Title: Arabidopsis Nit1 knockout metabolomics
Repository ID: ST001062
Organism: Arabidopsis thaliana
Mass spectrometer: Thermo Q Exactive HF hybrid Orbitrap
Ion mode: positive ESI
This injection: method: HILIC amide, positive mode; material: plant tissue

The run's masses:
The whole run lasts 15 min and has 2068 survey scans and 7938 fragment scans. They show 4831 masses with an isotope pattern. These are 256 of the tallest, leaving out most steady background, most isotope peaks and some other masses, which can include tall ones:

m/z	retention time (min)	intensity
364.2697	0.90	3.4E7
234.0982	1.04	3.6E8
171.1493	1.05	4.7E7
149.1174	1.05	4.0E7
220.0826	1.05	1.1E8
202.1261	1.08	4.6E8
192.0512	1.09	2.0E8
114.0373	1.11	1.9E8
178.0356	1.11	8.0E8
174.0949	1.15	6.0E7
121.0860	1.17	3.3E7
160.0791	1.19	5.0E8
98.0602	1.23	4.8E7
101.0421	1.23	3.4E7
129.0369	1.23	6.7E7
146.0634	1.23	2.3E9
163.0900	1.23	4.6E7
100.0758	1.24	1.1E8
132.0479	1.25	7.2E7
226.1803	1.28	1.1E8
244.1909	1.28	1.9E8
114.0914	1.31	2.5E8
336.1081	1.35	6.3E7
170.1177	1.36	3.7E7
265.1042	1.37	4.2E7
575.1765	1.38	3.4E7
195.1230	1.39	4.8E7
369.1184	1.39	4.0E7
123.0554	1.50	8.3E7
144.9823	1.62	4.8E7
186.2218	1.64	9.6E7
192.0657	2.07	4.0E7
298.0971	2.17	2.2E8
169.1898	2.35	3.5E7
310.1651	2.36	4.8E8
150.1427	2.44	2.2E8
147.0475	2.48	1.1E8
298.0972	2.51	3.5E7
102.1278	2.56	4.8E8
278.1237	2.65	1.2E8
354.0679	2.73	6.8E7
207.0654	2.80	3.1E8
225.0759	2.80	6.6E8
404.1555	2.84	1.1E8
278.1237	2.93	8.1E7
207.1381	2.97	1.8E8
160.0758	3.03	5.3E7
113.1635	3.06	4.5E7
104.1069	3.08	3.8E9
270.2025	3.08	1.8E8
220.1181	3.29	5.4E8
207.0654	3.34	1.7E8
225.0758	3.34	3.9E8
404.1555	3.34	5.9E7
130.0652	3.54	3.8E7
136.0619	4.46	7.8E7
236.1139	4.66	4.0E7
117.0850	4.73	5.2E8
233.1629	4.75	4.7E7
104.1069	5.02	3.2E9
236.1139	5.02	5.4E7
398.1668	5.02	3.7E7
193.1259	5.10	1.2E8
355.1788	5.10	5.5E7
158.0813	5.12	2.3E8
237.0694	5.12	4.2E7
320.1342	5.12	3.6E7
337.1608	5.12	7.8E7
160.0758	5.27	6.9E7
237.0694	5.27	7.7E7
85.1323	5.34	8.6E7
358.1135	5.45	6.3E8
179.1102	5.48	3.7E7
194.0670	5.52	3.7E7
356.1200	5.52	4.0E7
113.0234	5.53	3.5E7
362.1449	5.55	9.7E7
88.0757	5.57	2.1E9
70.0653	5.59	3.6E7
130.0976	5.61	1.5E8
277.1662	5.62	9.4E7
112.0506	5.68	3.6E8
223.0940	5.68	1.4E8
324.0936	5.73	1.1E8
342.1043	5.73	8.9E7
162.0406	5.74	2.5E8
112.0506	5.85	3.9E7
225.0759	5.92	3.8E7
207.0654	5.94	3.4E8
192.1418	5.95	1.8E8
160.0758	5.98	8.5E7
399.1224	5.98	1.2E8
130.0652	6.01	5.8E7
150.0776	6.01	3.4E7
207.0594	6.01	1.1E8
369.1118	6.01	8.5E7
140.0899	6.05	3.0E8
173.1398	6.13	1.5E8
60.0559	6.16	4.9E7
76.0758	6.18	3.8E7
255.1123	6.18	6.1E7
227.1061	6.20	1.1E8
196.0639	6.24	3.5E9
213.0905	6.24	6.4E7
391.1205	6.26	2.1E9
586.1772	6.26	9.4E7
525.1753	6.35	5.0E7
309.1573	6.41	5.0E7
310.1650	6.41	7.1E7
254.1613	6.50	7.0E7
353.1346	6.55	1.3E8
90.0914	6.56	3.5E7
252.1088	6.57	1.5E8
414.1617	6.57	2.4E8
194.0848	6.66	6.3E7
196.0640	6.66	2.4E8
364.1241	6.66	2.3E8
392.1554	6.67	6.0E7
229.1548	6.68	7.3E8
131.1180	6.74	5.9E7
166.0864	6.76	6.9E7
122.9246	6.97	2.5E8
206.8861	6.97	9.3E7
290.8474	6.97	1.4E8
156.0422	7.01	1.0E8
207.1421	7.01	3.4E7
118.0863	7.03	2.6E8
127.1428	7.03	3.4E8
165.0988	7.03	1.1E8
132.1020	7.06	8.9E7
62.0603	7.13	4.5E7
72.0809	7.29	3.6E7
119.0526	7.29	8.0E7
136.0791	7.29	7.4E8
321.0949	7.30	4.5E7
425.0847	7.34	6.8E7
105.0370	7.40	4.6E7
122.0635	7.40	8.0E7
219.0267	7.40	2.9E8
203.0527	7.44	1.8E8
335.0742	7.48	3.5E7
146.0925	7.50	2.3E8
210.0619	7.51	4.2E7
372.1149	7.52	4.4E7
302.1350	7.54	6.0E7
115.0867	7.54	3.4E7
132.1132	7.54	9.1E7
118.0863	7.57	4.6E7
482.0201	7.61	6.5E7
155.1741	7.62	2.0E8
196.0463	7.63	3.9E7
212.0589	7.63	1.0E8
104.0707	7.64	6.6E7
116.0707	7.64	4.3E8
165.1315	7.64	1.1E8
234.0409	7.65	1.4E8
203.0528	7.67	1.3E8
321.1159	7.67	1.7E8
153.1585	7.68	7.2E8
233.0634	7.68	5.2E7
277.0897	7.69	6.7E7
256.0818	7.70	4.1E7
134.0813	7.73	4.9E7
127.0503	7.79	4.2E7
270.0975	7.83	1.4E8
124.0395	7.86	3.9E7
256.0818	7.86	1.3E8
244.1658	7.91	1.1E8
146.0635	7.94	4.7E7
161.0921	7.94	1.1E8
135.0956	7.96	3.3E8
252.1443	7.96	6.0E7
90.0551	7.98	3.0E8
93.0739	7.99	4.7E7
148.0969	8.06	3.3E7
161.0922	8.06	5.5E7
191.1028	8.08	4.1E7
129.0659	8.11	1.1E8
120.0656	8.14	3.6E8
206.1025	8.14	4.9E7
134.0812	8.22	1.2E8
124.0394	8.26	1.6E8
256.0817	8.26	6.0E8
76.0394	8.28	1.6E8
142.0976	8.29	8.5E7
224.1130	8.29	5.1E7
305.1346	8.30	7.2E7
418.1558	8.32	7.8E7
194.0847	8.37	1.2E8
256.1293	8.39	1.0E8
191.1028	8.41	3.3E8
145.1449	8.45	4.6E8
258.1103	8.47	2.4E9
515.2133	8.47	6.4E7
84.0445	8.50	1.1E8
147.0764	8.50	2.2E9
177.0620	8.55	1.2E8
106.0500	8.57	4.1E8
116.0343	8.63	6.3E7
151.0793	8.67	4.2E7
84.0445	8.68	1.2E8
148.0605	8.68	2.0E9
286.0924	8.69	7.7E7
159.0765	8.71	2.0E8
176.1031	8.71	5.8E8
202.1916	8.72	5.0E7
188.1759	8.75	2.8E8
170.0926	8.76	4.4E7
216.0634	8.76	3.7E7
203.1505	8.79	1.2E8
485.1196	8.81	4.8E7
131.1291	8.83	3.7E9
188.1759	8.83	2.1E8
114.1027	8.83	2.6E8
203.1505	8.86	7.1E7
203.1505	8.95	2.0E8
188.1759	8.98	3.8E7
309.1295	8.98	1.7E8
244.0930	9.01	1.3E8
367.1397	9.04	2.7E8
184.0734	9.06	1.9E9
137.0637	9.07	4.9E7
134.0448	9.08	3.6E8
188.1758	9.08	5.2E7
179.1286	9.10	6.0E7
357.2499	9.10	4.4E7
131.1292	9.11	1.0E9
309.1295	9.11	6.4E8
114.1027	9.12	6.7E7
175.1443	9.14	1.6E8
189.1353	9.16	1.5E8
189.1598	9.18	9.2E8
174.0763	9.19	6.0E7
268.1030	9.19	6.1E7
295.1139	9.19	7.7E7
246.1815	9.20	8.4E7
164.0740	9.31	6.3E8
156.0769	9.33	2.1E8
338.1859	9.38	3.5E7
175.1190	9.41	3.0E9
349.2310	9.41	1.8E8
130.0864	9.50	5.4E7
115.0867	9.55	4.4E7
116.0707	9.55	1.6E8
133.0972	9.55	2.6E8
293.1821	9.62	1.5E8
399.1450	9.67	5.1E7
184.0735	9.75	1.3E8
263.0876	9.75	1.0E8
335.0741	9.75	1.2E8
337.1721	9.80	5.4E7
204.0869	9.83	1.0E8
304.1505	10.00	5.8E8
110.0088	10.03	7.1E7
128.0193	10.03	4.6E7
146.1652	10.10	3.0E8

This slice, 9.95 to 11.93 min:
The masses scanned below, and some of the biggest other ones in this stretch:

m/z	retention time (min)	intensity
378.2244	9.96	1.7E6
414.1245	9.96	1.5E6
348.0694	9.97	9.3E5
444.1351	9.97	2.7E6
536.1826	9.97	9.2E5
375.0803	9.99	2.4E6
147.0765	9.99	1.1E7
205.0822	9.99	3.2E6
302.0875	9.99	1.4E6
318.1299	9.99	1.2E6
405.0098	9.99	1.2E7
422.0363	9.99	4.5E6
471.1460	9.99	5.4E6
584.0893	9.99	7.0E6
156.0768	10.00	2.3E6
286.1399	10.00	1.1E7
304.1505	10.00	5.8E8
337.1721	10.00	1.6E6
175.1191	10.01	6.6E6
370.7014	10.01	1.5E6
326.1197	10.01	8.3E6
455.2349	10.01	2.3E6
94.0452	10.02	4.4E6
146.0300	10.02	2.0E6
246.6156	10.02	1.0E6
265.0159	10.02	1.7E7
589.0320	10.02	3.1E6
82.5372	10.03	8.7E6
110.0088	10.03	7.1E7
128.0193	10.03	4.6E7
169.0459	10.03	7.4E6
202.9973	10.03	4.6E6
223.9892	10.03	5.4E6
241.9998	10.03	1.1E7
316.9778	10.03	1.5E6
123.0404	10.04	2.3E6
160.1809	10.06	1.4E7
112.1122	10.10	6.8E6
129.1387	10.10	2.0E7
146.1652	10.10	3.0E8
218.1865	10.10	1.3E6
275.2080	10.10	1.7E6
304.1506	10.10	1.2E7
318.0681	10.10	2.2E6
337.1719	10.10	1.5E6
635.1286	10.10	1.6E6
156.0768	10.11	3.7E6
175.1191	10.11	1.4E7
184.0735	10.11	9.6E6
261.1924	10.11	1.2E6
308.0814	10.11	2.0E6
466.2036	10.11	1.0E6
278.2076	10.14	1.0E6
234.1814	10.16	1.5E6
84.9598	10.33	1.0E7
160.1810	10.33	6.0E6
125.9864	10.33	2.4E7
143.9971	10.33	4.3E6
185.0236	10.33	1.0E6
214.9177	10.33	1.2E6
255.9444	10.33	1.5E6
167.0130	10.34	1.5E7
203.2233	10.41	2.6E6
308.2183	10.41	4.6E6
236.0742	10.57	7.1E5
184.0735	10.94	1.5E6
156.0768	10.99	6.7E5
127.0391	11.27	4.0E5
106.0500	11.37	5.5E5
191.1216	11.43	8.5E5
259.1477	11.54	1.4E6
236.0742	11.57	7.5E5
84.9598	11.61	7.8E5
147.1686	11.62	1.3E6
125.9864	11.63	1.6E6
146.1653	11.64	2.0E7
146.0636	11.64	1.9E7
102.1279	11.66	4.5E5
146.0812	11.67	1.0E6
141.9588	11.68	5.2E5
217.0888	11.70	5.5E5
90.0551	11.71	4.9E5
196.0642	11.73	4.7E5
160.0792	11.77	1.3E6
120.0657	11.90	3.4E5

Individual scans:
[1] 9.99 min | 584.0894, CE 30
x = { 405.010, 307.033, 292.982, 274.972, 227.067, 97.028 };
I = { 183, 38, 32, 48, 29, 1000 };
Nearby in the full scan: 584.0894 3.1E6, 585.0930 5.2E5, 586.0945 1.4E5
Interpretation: Level 2: Uridine diphosphate glucose | C15H24N2O17P2 | [M+NH4]+ | O=c1nc(O)ccn1C1OC(COP(=O)(O)OP(=O)(O)OC2OC(CO)C(O)C(O)C2O)C(O)C1O A positional isomer or stereoisomer could give the same spectrum.
Assigned peaks: 405.010 = C9H15N2O12P2+; 307.033 = C9H12N2O8P+; 292.982 = C5H11O10P2+; 274.972 = C5H9O9P2+; 227.067 = C9H11N2O5+; 97.028 = C5H5O2+

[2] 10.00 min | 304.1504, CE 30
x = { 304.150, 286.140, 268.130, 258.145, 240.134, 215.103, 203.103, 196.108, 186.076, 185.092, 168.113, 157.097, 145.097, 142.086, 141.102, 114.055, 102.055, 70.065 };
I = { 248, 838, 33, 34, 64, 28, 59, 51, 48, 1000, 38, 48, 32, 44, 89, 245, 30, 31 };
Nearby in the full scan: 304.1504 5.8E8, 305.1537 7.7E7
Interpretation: [M+H]+ of C12H21N3O6, probably Nicotianamine, NC(CCNC(CCN1CCC1C(=O)O)C(=O)O)C(=O)O.
Assigned peaks: 304.150 = C12H22N3O6+ precursor; 286.140 = C12H20N3O5+ loss of H2O; 240.134 = C11H18N3O3+ loss of CH2O2 + H2O; 203.103 = C8H15N2O4+; 196.108 = C9H14N3O2+; 186.076 = C8H12NO4+ (piece *C(CCN1CCC1C(=O)O)C(=O)O); 185.092 = C8H13N2O3+; 157.097 = C7H13N2O2+; 142.086 = C7H12NO2+; 141.102 = C7H13N2O+; 114.055 = C5H8NO2+ (piece *CN1CCC1C(=O)O)
Chance of each structure for C12H21N3O6 [M+H]+: Nicotianamine, NC(CCNC(CCN1CCC1C(=O)O)C(=O)O)C(=O)O: 0.76; not listed: 0.24

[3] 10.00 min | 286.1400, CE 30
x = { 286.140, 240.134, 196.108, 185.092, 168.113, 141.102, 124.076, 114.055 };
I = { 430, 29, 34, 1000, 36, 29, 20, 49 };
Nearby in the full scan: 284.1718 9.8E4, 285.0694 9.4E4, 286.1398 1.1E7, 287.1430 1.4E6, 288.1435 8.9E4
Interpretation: Appears at about the same time as scan 2, and the two masses fit one molecule, C12H21N3O6, as [M+H]+ there and [M+H-H2O]+ here. So this ion is probably C12H20N3O5+.
Assigned peaks: 286.140 = C12H20N3O5+ precursor; 185.092 = C8H13N2O3+; 114.055 = C5H8NO2+

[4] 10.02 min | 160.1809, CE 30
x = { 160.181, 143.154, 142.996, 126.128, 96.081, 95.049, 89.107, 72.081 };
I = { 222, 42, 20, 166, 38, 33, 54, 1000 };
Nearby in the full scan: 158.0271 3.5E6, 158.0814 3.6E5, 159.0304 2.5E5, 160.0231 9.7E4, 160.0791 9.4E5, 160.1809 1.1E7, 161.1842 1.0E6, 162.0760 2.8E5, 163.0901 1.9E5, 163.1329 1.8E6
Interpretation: The ion is C8H22N3+. Likely class: Organonitrogen compounds.
Assigned peaks: 160.181 = C8H22N3+ precursor; 143.154 = C8H19N2+ loss of NH3; 89.107 = C4H13N2+ loss of C4H9N; 72.081 = C4H10N+ loss of C4H12N2

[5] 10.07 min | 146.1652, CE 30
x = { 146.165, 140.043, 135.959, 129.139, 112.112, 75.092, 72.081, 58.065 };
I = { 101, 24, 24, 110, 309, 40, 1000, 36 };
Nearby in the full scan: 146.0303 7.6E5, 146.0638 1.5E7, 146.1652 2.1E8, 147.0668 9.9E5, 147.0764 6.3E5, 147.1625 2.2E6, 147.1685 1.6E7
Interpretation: Level 2: spermidine | C7H19N3 | [M+H]+ | NCCCCNCCCN.
Assigned peaks: 146.165 = C7H20N3+ precursor; 129.139 = C7H17N2+ loss of NH3; 75.092 = C3H11N2+ loss of C4H9N; 72.081 = C4H10N+ (piece *CCCCN); 58.065 = C3H8N+ loss of C4H12N2

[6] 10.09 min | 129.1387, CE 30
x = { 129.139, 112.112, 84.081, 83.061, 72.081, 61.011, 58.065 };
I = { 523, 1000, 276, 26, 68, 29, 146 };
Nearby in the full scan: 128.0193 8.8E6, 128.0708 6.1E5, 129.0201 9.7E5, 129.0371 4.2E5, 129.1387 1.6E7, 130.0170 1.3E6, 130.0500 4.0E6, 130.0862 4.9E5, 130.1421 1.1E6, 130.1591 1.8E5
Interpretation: Comes out with scan 5, and the two masses fit one molecule, C7H19N3, as [M+H]+ there and [M+H-NH3]+ here. The ion is then C7H17N2+.
Assigned peaks: 129.139 = C7H17N2+ precursor; 112.112 = C7H14N+ loss of NH3; 84.081 = C5H10N+ loss of C2H7N; 72.081 = C4H10N+ loss of C3H7N; 58.065 = C3H8N+ loss of C4H9N

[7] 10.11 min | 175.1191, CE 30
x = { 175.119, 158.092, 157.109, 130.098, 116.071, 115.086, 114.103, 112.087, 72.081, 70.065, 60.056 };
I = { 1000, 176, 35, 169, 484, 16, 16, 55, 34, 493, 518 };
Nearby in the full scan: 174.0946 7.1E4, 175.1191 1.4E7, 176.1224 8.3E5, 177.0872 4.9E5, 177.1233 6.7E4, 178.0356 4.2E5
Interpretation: Level 2: Arginine | C6H14N4O2 | [M+H]+ | NC(N)=NCCCC(N)C(=O)O.
Assigned peaks: 175.119 = C6H15N4O2+ precursor; 158.092 = C6H12N3O2+ loss of NH3; 157.109 = C6H13N4O+ loss of H2O; 130.098 = C5H12N3O+ loss of CH3NO; 116.071 = C5H10NO2+ (piece *CCCC(N)C(=O)O); 115.086 = C5H11N2O+ loss of CH4N2O; 114.103 = C5H12N3+ loss of CH3NO2; 112.087 = C5H10N3+ loss of CH5NO2; 72.081 = C4H10N+; 70.065 = C4H8N+

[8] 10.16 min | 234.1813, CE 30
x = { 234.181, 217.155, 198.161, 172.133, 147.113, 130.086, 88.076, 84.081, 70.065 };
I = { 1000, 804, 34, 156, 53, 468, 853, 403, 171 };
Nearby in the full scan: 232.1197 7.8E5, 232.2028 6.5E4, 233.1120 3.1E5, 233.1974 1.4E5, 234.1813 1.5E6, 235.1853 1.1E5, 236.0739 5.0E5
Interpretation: Likely formula C10H23N3O3 ([M+H]+, ion C10H24N3O3+).
Assigned peaks: 234.181 = C10H24N3O3+ precursor; 217.155 = C10H21N2O3+ loss of NH3; 172.133 = C9H18NO2+ loss of CH6N2O; 147.113 = C6H15N2O2+ loss of C4H9NO; 130.086 = C6H12NO2+; 88.076 = C4H10NO+; 84.081 = C5H10N+; 70.065 = C4H8N+

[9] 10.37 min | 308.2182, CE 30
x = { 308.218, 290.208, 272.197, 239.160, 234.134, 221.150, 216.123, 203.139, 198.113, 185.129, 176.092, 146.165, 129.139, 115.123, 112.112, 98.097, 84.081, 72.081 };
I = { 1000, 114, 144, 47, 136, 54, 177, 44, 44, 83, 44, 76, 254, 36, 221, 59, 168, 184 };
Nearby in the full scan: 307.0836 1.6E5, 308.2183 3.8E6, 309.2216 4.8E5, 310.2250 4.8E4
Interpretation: Likely formula C13H29N3O5 ([M+H]+, ion C13H30N3O5+).
Assigned peaks: 308.218 = C13H30N3O5+ precursor; 290.208 = C13H28N3O4+ loss of H2O; 272.197 = C13H26N3O3+ loss of 2 H2O; 239.160 = C9H23N2O5+ loss of C4H7N; 234.134 = C10H20NO5+ loss of C3H10N2; 221.150 = C9H21N2O4+ loss of C4H9NO; 216.123 = C10H18NO4+; 203.139 = C9H19N2O3+; 198.113 = C10H16NO3+; 176.092 = C7H14NO4+; 146.165 = C7H20N3+; 129.139 = C7H17N2+; 115.123 = C6H15N2+; 112.112 = C7H14N+; 98.097 = C6H12N+; 84.081 = C5H10N+; 72.081 = C4H10N+

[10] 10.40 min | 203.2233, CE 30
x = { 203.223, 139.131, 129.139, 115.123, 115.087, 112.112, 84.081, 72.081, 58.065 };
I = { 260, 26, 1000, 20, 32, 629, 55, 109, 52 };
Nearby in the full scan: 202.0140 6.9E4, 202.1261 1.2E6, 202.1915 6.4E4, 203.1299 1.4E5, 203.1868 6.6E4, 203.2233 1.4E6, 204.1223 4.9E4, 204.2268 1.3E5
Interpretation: Putatively Spermine (C10H26N4, [M+H]+): NCCCNCCCCNCCCN.
Assigned peaks: 203.223 = C10H27N4+ precursor; 129.139 = C7H17N2+ (piece *CCCCNCCCN); 84.081 = C5H10N+; 72.081 = C4H10N+; 58.065 = C3H8N+

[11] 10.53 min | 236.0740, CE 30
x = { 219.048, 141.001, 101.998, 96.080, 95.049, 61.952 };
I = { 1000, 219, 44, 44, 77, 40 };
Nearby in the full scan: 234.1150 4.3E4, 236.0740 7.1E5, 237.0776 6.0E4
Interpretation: [M+NH4]+ of C12H10O2S: Diphenylsulfone, O=S(=O)(c1ccccc1)c1ccccc1. Likely class: Benzene and substituted derivatives.
Assigned peaks: 219.048 = C12H11O2S+ loss of NH3; 141.001 = C6H5O2S+ (piece *S(=O)(=O)c1ccccc1); 95.049 = C6H7O+
Chance of each structure for C12H10O2S [M+NH4]+: Diphenylsulfone, O=S(=O)(c1ccccc1)c1ccccc1: 0.95; not listed: 0.05

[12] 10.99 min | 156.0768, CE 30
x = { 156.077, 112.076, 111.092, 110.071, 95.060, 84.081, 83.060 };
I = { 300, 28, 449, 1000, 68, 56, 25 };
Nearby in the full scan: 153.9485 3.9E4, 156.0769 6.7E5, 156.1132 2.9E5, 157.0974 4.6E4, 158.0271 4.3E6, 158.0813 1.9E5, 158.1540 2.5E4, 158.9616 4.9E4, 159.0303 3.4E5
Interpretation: [M+H]+ of C6H9N3O2: histidine, NC(Cc1c[nH]cn1)C(=O)O. Likely class: Carboxylic acids and derivatives.
Assigned peaks: 156.077 = C6H10N3O2+ precursor; 110.071 = C5H8N3+ histidine immonium; 95.060 = C5H7N2+ loss of CH3NO2; 84.081 = C5H10N+ loss of CN2O2
Chance of each structure for C6H9N3O2 [M+H]+: histidine, NC(Cc1c[nH]cn1)C(=O)O: 0.91; not listed: 0.09

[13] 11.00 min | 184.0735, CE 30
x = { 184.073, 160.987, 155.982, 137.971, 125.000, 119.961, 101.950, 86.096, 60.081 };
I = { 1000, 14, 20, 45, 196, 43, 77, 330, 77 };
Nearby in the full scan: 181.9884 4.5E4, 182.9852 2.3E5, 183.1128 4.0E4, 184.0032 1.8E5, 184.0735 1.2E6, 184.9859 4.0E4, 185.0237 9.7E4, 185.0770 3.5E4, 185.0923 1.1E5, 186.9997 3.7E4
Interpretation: [M]+ of C5H15NO4P: Phosphocholine, C[N+](C)(C)CCOP(=O)([O-])O.
Assigned peaks: 184.073 = C5H15NO4P+ precursor; 125.000 = C2H6O4P+ loss of C3H9N; 86.096 = C5H12N+ loss of H3PO4; 60.081 = C3H10N+ protonated trimethylamine
Chance of each structure for C5H14NO4P [M]+: Phosphocholine, C[N+](C)(C)CCOP(=O)([O-])O: 0.98; not listed: 0.02

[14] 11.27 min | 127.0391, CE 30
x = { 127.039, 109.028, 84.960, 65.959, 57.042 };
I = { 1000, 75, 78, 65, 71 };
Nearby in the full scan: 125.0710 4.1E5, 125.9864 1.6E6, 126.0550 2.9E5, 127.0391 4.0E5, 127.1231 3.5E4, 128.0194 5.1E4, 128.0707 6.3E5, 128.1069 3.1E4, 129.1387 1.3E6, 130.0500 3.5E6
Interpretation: Tentative composition C6H7O3+.

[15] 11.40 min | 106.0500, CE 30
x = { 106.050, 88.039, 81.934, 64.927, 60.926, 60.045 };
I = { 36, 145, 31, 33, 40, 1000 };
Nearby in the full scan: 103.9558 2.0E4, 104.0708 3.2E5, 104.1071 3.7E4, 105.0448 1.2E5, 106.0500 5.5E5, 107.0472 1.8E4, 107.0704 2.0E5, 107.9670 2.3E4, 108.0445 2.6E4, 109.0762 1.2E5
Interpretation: The ion is C3H8NO3+. Likely class: Carboxylic acids and derivatives.
Assigned peaks: 106.050 = C3H8NO3+ precursor; 88.039 = C3H6NO2+ loss of H2O; 60.045 = C2H6NO+ loss of CH2O2

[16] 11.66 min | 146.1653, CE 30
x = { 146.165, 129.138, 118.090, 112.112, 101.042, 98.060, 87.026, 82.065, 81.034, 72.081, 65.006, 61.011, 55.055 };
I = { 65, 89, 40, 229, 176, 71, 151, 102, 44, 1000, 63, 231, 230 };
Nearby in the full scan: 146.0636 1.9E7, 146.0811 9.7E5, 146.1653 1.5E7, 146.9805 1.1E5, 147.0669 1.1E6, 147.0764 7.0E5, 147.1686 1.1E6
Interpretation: Tentatively spermidine, NCCCCNCCCN (C7H19N3, [M+H]+). Likely class: Organonitrogen compounds. The spectrum may be mixed.
Assigned peaks: 146.165 = C7H20N3+ precursor; 129.138 = C7H17N2+ loss of NH3; 72.081 = C4H10N+ loss of C3H10N2; 55.055 = C4H7+
Chance of each structure for C7H19N3 [M+H]+: spermidine, NCCCCNCCCN: 0.70; not listed: 0.30

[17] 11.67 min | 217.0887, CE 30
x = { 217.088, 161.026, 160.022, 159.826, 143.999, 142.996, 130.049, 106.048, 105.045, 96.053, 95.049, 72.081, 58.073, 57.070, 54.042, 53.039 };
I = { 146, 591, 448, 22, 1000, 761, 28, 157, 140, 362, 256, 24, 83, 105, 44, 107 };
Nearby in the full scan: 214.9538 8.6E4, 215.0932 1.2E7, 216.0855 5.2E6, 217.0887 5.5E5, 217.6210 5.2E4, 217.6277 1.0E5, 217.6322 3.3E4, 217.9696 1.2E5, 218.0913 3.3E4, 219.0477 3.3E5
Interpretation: Probably not a sample metabolite as such: magnesium adduct ion, MgC4H16N3O4Na+.

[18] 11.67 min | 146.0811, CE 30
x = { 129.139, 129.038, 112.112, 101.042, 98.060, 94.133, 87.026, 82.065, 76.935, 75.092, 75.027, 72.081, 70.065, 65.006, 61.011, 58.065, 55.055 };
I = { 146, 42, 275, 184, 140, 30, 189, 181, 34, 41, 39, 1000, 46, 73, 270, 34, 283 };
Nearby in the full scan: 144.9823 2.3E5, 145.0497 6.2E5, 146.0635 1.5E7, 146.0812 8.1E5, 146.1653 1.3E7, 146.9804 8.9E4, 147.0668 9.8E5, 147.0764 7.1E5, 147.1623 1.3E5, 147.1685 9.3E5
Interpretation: Likely formula C6H11NO3 ([M+H]+, ion C6H12NO3+). This scan alone may not settle the call. The spectrum may be mixed.
Assigned peaks: 98.060 = C5H8NO+ loss of CH4O2; 82.065 = C5H8N+ loss of CH2O2 + H2O; 72.081 = C4H10N+ loss of C2H2O3; 70.065 = C4H8N+ loss of C2H4O3; 55.055 = C4H7+ loss of C2H5NO3
Chance of each structure for C6H11NO3 [M+H]+: 2-formamido-3-methylbutanoic acid, CC(C)C(NC=O)C(=O)O: 0.06; 3-amino-4-methyl-2-oxopentanoic acid, CC(C)C(N)C(=O)C(=O)O: 0.04; N-Isobutyrylglycine, CC(C)C(=O)NCC(=O)O: 0.04; not listed: 0.86

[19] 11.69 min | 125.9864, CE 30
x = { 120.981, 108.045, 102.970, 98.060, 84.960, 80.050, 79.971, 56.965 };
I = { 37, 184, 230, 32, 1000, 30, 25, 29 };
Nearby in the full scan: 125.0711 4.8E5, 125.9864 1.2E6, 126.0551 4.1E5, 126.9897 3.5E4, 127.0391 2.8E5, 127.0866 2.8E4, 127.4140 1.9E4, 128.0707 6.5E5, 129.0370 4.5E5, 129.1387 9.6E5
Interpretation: Probably not a sample metabolite as such: calcium adduct ion, CaC3H4NO2+.

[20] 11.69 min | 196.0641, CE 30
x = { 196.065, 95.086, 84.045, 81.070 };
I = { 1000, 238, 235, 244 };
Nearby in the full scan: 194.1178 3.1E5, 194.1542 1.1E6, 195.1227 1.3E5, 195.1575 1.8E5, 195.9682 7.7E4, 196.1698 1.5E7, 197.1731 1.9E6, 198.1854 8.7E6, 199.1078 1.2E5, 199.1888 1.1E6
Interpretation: Likely formula C6H13NO4S ([M+H]+, ion C6H14NO4S+). This scan alone may not settle the call. The spectrum may be mixed.
Assigned peaks: 196.065 = C6H14NO4S+ precursor; 84.045 = C4H6NO+; 81.070 = C6H9+
Chance of each structure for C6H13NO4S [M+H]+: MES, O=S(=O)(O)CCN1CCOCC1: 0.10; not listed: 0.90

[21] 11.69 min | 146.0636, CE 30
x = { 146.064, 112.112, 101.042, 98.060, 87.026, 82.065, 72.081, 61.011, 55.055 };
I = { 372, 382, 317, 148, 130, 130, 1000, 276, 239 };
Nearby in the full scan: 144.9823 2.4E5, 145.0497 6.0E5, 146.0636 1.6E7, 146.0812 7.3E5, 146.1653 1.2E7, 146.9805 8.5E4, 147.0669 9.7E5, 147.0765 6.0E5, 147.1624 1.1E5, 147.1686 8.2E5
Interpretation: Likely formula C6H11NOS ([M+H]+, ion C6H12NOS+).
Assigned peaks: 146.064 = C6H12NOS+ precursor; 101.042 = C5H9S+ loss of CH3NO; 98.060 = C5H8NO+ loss of CH4S; 87.026 = C4H7S+ loss of C2H5NO; 82.065 = C5H8N+ loss of CH4OS; 72.081 = C4H10N+ loss of C2H2OS; 61.011 = C2H5S+ loss of C4H7NO; 55.055 = C4H7+ loss of C2H5NOS
Chance of each structure for C6H11NOS [M+H]+: 5-methylsulfinylpentyl nitrile, C[S+]([O-])CCCCC#N: 0.54; not listed: 0.46

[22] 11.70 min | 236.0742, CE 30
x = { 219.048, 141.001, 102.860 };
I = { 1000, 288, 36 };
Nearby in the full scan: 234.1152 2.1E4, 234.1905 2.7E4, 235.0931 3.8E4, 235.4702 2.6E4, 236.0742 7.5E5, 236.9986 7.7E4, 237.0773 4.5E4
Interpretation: Tentative composition C12H14NO2S+.
Assigned peaks: 219.048 = C12H11O2S+ loss of NH3; 141.001 = C6H5O2S+ loss of C6H9N

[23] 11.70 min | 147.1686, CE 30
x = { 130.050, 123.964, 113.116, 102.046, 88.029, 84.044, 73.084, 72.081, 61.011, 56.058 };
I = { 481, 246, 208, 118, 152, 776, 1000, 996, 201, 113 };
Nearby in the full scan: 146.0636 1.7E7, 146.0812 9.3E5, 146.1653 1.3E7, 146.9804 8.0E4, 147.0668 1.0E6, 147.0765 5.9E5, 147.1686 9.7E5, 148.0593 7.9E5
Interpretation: The ion is C7H20N3+. The selected precursor is its M+1 isotope peak. The spectrum may be mixed.

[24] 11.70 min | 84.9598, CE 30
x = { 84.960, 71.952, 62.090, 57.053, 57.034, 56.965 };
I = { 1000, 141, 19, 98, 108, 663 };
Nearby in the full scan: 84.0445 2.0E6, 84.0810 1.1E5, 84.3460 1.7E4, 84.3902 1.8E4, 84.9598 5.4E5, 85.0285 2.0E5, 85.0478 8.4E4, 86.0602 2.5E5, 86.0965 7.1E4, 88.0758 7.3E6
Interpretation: Reads as inorganic or metal-containing ion.

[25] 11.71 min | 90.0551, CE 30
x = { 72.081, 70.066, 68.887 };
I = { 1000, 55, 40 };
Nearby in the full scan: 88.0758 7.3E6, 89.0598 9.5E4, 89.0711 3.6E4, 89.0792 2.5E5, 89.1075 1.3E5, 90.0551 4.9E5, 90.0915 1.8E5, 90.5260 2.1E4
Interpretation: Tentative composition C3H8NO2+. Much of the strong signal is not assigned to this ion.

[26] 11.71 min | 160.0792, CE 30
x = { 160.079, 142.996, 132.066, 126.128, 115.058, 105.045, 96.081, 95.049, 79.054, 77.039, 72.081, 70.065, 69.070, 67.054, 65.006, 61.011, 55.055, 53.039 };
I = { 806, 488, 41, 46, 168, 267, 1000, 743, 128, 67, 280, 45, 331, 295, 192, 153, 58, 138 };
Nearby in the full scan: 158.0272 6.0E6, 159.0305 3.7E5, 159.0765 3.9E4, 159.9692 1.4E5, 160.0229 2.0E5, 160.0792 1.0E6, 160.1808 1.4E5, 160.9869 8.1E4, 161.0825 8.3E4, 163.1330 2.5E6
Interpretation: Tentatively 6-methylsulfinylhexanenitrile, C[S+]([O-])CCCCCC#N (C7H13NOS, [M+H]+).
Assigned peaks: 160.079 = C7H14NOS+ precursor; 115.058 = C6H11S+ loss of CH3NO; 96.081 = C6H10N+ loss of CH4OS; 95.049 = C6H7O+; 79.054 = C6H7+; 77.039 = C6H5+; 72.081 = C4H10N+ loss of C3H4OS; 70.065 = C4H8N+ loss of C3H6OS; 69.070 = C5H9+ loss of C2H5NOS; 67.054 = C5H7+ loss of C2H7NOS; 65.006 = CH5OS+ loss of C6H9N; 61.011 = C2H5S+ loss of C5H9NO; 55.055 = C4H7+; 53.039 = C4H5+
Chance of each structure for C7H13NOS [M+H]+: 6-methylsulfinylhexanenitrile, C[S+]([O-])CCCCCC#N: 0.51; 6-(methylthio)hexanenitrile oxide, CSCCCCCC#[N+][O-]: 0.07; not listed: 0.42

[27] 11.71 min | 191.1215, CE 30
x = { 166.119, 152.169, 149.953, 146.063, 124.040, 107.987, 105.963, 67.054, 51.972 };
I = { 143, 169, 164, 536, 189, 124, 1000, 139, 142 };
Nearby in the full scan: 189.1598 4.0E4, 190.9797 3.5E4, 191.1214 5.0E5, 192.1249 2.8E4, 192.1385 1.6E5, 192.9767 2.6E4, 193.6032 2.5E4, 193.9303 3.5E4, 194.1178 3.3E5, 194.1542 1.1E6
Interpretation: Reads as inorganic or metal-containing ion. This scan alone may not settle the call.

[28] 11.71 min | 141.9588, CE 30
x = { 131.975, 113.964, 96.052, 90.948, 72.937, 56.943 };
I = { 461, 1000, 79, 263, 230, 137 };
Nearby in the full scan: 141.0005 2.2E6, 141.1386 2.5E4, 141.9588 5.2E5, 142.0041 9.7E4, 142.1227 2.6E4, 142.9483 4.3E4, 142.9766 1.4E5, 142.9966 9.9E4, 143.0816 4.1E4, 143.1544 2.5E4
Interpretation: Reads as inorganic or metal-containing ion.

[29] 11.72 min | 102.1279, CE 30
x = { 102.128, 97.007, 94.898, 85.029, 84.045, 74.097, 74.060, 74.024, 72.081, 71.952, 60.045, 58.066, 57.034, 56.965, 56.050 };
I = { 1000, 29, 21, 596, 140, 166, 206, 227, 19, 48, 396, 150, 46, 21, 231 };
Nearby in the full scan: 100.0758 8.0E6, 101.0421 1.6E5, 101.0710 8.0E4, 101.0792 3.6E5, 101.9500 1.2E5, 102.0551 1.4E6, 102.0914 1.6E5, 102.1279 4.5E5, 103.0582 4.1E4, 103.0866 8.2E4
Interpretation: The ion is C6H16N+. The spectrum may be mixed.

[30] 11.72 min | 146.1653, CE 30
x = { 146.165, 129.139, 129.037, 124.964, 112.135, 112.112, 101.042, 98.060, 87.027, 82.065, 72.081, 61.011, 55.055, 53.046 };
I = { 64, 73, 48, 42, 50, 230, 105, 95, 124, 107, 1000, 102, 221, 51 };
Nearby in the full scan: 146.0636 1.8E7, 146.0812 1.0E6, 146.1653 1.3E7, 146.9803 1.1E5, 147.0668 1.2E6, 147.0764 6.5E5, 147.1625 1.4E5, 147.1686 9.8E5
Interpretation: Tentatively spermidine, NCCCCNCCCN (C7H19N3, [M+H]+). Likely class: Organonitrogen compounds. The spectrum may be mixed.
Assigned peaks: 146.165 = C7H20N3+ precursor; 129.139 = C7H17N2+ loss of NH3; 72.081 = C4H10N+ loss of C3H10N2; 55.055 = C4H7+
Chance of each structure for C7H19N3 [M+H]+: spermidine, NCCCCNCCCN: 0.70; not listed: 0.30

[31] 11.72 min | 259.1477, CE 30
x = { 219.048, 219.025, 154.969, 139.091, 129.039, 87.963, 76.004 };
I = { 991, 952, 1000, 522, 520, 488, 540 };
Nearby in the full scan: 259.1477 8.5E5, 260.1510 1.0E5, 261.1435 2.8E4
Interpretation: Reads as inorganic or metal-containing ion. This scan alone may not settle the call.

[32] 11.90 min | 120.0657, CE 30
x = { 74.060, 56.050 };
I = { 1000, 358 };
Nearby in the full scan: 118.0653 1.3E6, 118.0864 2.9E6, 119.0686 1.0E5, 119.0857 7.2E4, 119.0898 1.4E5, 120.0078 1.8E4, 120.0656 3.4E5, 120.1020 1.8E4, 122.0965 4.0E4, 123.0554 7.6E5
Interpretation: Likely formula C4H9NO3 ([M+H]+, ion C4H10NO3+). Likely class: Carboxylic acids and derivatives.
Assigned peaks: 74.060 = C3H8NO+ loss of CH2O2; 56.050 = C3H6N+ loss of CH2O2 + H2O
Chance of each structure for C4H9NO3 [M+H]+: threonine, CC(O)C(N)C(=O)O: 0.07; 2-amino-2-hydroxybutanoic acid, CCC(N)(O)C(=O)O: 0.07; 2-(hydroxymethylamino)propanoic acid, CC(NCO)C(=O)O: 0.06; 2-(hydroxyamino)butanoic acid, CCC(NO)C(=O)O: 0.06; not listed: 0.74

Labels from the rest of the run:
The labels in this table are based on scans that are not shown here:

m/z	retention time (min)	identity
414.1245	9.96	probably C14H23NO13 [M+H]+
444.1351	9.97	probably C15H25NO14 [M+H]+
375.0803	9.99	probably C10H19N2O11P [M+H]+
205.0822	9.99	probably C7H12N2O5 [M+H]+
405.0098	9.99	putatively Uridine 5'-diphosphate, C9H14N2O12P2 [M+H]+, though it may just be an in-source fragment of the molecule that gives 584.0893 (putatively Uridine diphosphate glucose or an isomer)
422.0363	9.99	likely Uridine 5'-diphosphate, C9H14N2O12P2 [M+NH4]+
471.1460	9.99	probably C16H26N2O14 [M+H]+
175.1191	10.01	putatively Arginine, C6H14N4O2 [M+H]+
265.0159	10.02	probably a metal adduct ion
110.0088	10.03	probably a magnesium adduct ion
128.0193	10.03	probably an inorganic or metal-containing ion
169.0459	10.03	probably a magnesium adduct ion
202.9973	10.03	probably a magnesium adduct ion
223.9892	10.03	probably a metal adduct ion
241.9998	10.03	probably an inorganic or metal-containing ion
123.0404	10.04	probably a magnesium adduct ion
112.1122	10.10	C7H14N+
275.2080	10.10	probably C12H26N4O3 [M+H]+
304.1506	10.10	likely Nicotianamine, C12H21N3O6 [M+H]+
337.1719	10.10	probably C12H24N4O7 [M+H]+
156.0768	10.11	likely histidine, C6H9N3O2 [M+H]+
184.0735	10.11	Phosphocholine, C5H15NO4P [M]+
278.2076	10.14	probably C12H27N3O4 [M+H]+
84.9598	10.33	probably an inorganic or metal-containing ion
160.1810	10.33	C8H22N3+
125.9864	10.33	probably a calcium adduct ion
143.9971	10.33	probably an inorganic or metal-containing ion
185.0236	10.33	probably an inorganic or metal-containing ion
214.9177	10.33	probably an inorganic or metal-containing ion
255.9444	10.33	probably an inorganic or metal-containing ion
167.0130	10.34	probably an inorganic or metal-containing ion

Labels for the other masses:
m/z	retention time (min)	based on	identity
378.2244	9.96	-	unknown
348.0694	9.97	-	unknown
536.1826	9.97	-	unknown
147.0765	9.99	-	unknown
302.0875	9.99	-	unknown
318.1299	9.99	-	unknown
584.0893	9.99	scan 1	putatively Uridine diphosphate glucose or an isomer, C15H24N2O17P2 [M+NH4]+
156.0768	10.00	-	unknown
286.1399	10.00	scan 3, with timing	probably [M+H-H2O]+ of the molecule that gives 304.1505 (likely Nicotianamine)
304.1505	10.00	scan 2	likely Nicotianamine, C12H21N3O6 [M+H]+
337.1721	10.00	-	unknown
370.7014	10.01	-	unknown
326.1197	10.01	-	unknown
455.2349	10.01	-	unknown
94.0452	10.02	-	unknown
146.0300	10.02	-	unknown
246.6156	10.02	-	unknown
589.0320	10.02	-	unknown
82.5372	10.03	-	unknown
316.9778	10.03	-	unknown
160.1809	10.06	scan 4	C8H22N3+
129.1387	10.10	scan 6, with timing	probably [M+H-NH3]+ of the molecule that gives 146.1652 (putatively spermidine)
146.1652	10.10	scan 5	putatively spermidine, C7H19N3 [M+H]+
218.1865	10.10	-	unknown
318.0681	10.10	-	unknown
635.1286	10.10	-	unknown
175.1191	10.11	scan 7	putatively Arginine, C6H14N4O2 [M+H]+
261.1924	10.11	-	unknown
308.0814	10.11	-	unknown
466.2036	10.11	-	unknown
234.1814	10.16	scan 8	probably C10H23N3O3 [M+H]+
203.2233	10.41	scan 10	putatively Spermine, C10H26N4 [M+H]+
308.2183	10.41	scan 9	probably C13H29N3O5 [M+H]+
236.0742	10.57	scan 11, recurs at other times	Diphenylsulfone, C12H10O2S [M+NH4]+, usually a lab contaminant (perhaps background, or a peak's tail)
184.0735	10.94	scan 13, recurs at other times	Phosphocholine, C5H15NO4P [M]+ (perhaps background, or a peak's tail)
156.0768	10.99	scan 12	histidine, C6H9N3O2 [M+H]+
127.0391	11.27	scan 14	tentatively C6H7O3+
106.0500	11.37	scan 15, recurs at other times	C3H8NO3+ (perhaps background, or a peak's tail)
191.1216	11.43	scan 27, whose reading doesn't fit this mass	unknown
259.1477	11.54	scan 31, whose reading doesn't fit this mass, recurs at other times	unknown (perhaps background, or a peak's tail)
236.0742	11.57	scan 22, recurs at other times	tentatively C12H14NO2S+ (perhaps background, or a peak's tail)
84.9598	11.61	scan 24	probably an inorganic or metal-containing ion
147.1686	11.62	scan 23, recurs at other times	perhaps an isotope peak of C7H20N3+ (perhaps background, or a peak's tail)
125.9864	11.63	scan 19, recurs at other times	probably a calcium adduct ion (perhaps background, or a peak's tail)
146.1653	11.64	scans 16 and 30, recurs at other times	tentatively spermidine, C7H19N3 [M+H]+ (the spectrum may be mixed) (perhaps background, or a peak's tail)
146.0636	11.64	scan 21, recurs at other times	probably C6H11NOS [M+H]+ (perhaps background, or a peak's tail)
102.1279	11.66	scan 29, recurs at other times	probably C6H16N+ (the spectrum may be mixed) (perhaps background, or a peak's tail)
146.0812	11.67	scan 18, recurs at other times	probably C6H11NO3 [M+H]+ (the spectrum may be mixed) (perhaps background, or a peak's tail)
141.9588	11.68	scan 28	probably an inorganic or metal-containing ion
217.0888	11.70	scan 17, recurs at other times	probably a magnesium adduct ion (perhaps background, or a peak's tail)
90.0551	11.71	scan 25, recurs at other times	tentatively C3H8NO2+ (the spectrum may be mixed) (perhaps background, or a peak's tail)
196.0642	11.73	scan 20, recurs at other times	probably C6H13NO4S [M+H]+ (the spectrum may be mixed) (perhaps background, or a peak's tail)
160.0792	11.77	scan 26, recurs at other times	tentatively 6-methylsulfinylhexanenitrile, C7H13NOS [M+H]+ (perhaps background, or a peak's tail)
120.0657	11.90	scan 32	probably C4H9NO3 [M+H]+

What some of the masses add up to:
- At 10.00 min, 2 masses probably come from one molecule, likely Nicotianamine (C12H21N3O6): 304.1505 [M+H]+ and 286.1399 [M+H-H2O]+.
- At 10.10 min, 2 masses probably come from one molecule, putatively spermidine (C7H19N3): 146.1652 [M+H]+ and 129.1387 [M+H-NH3]+.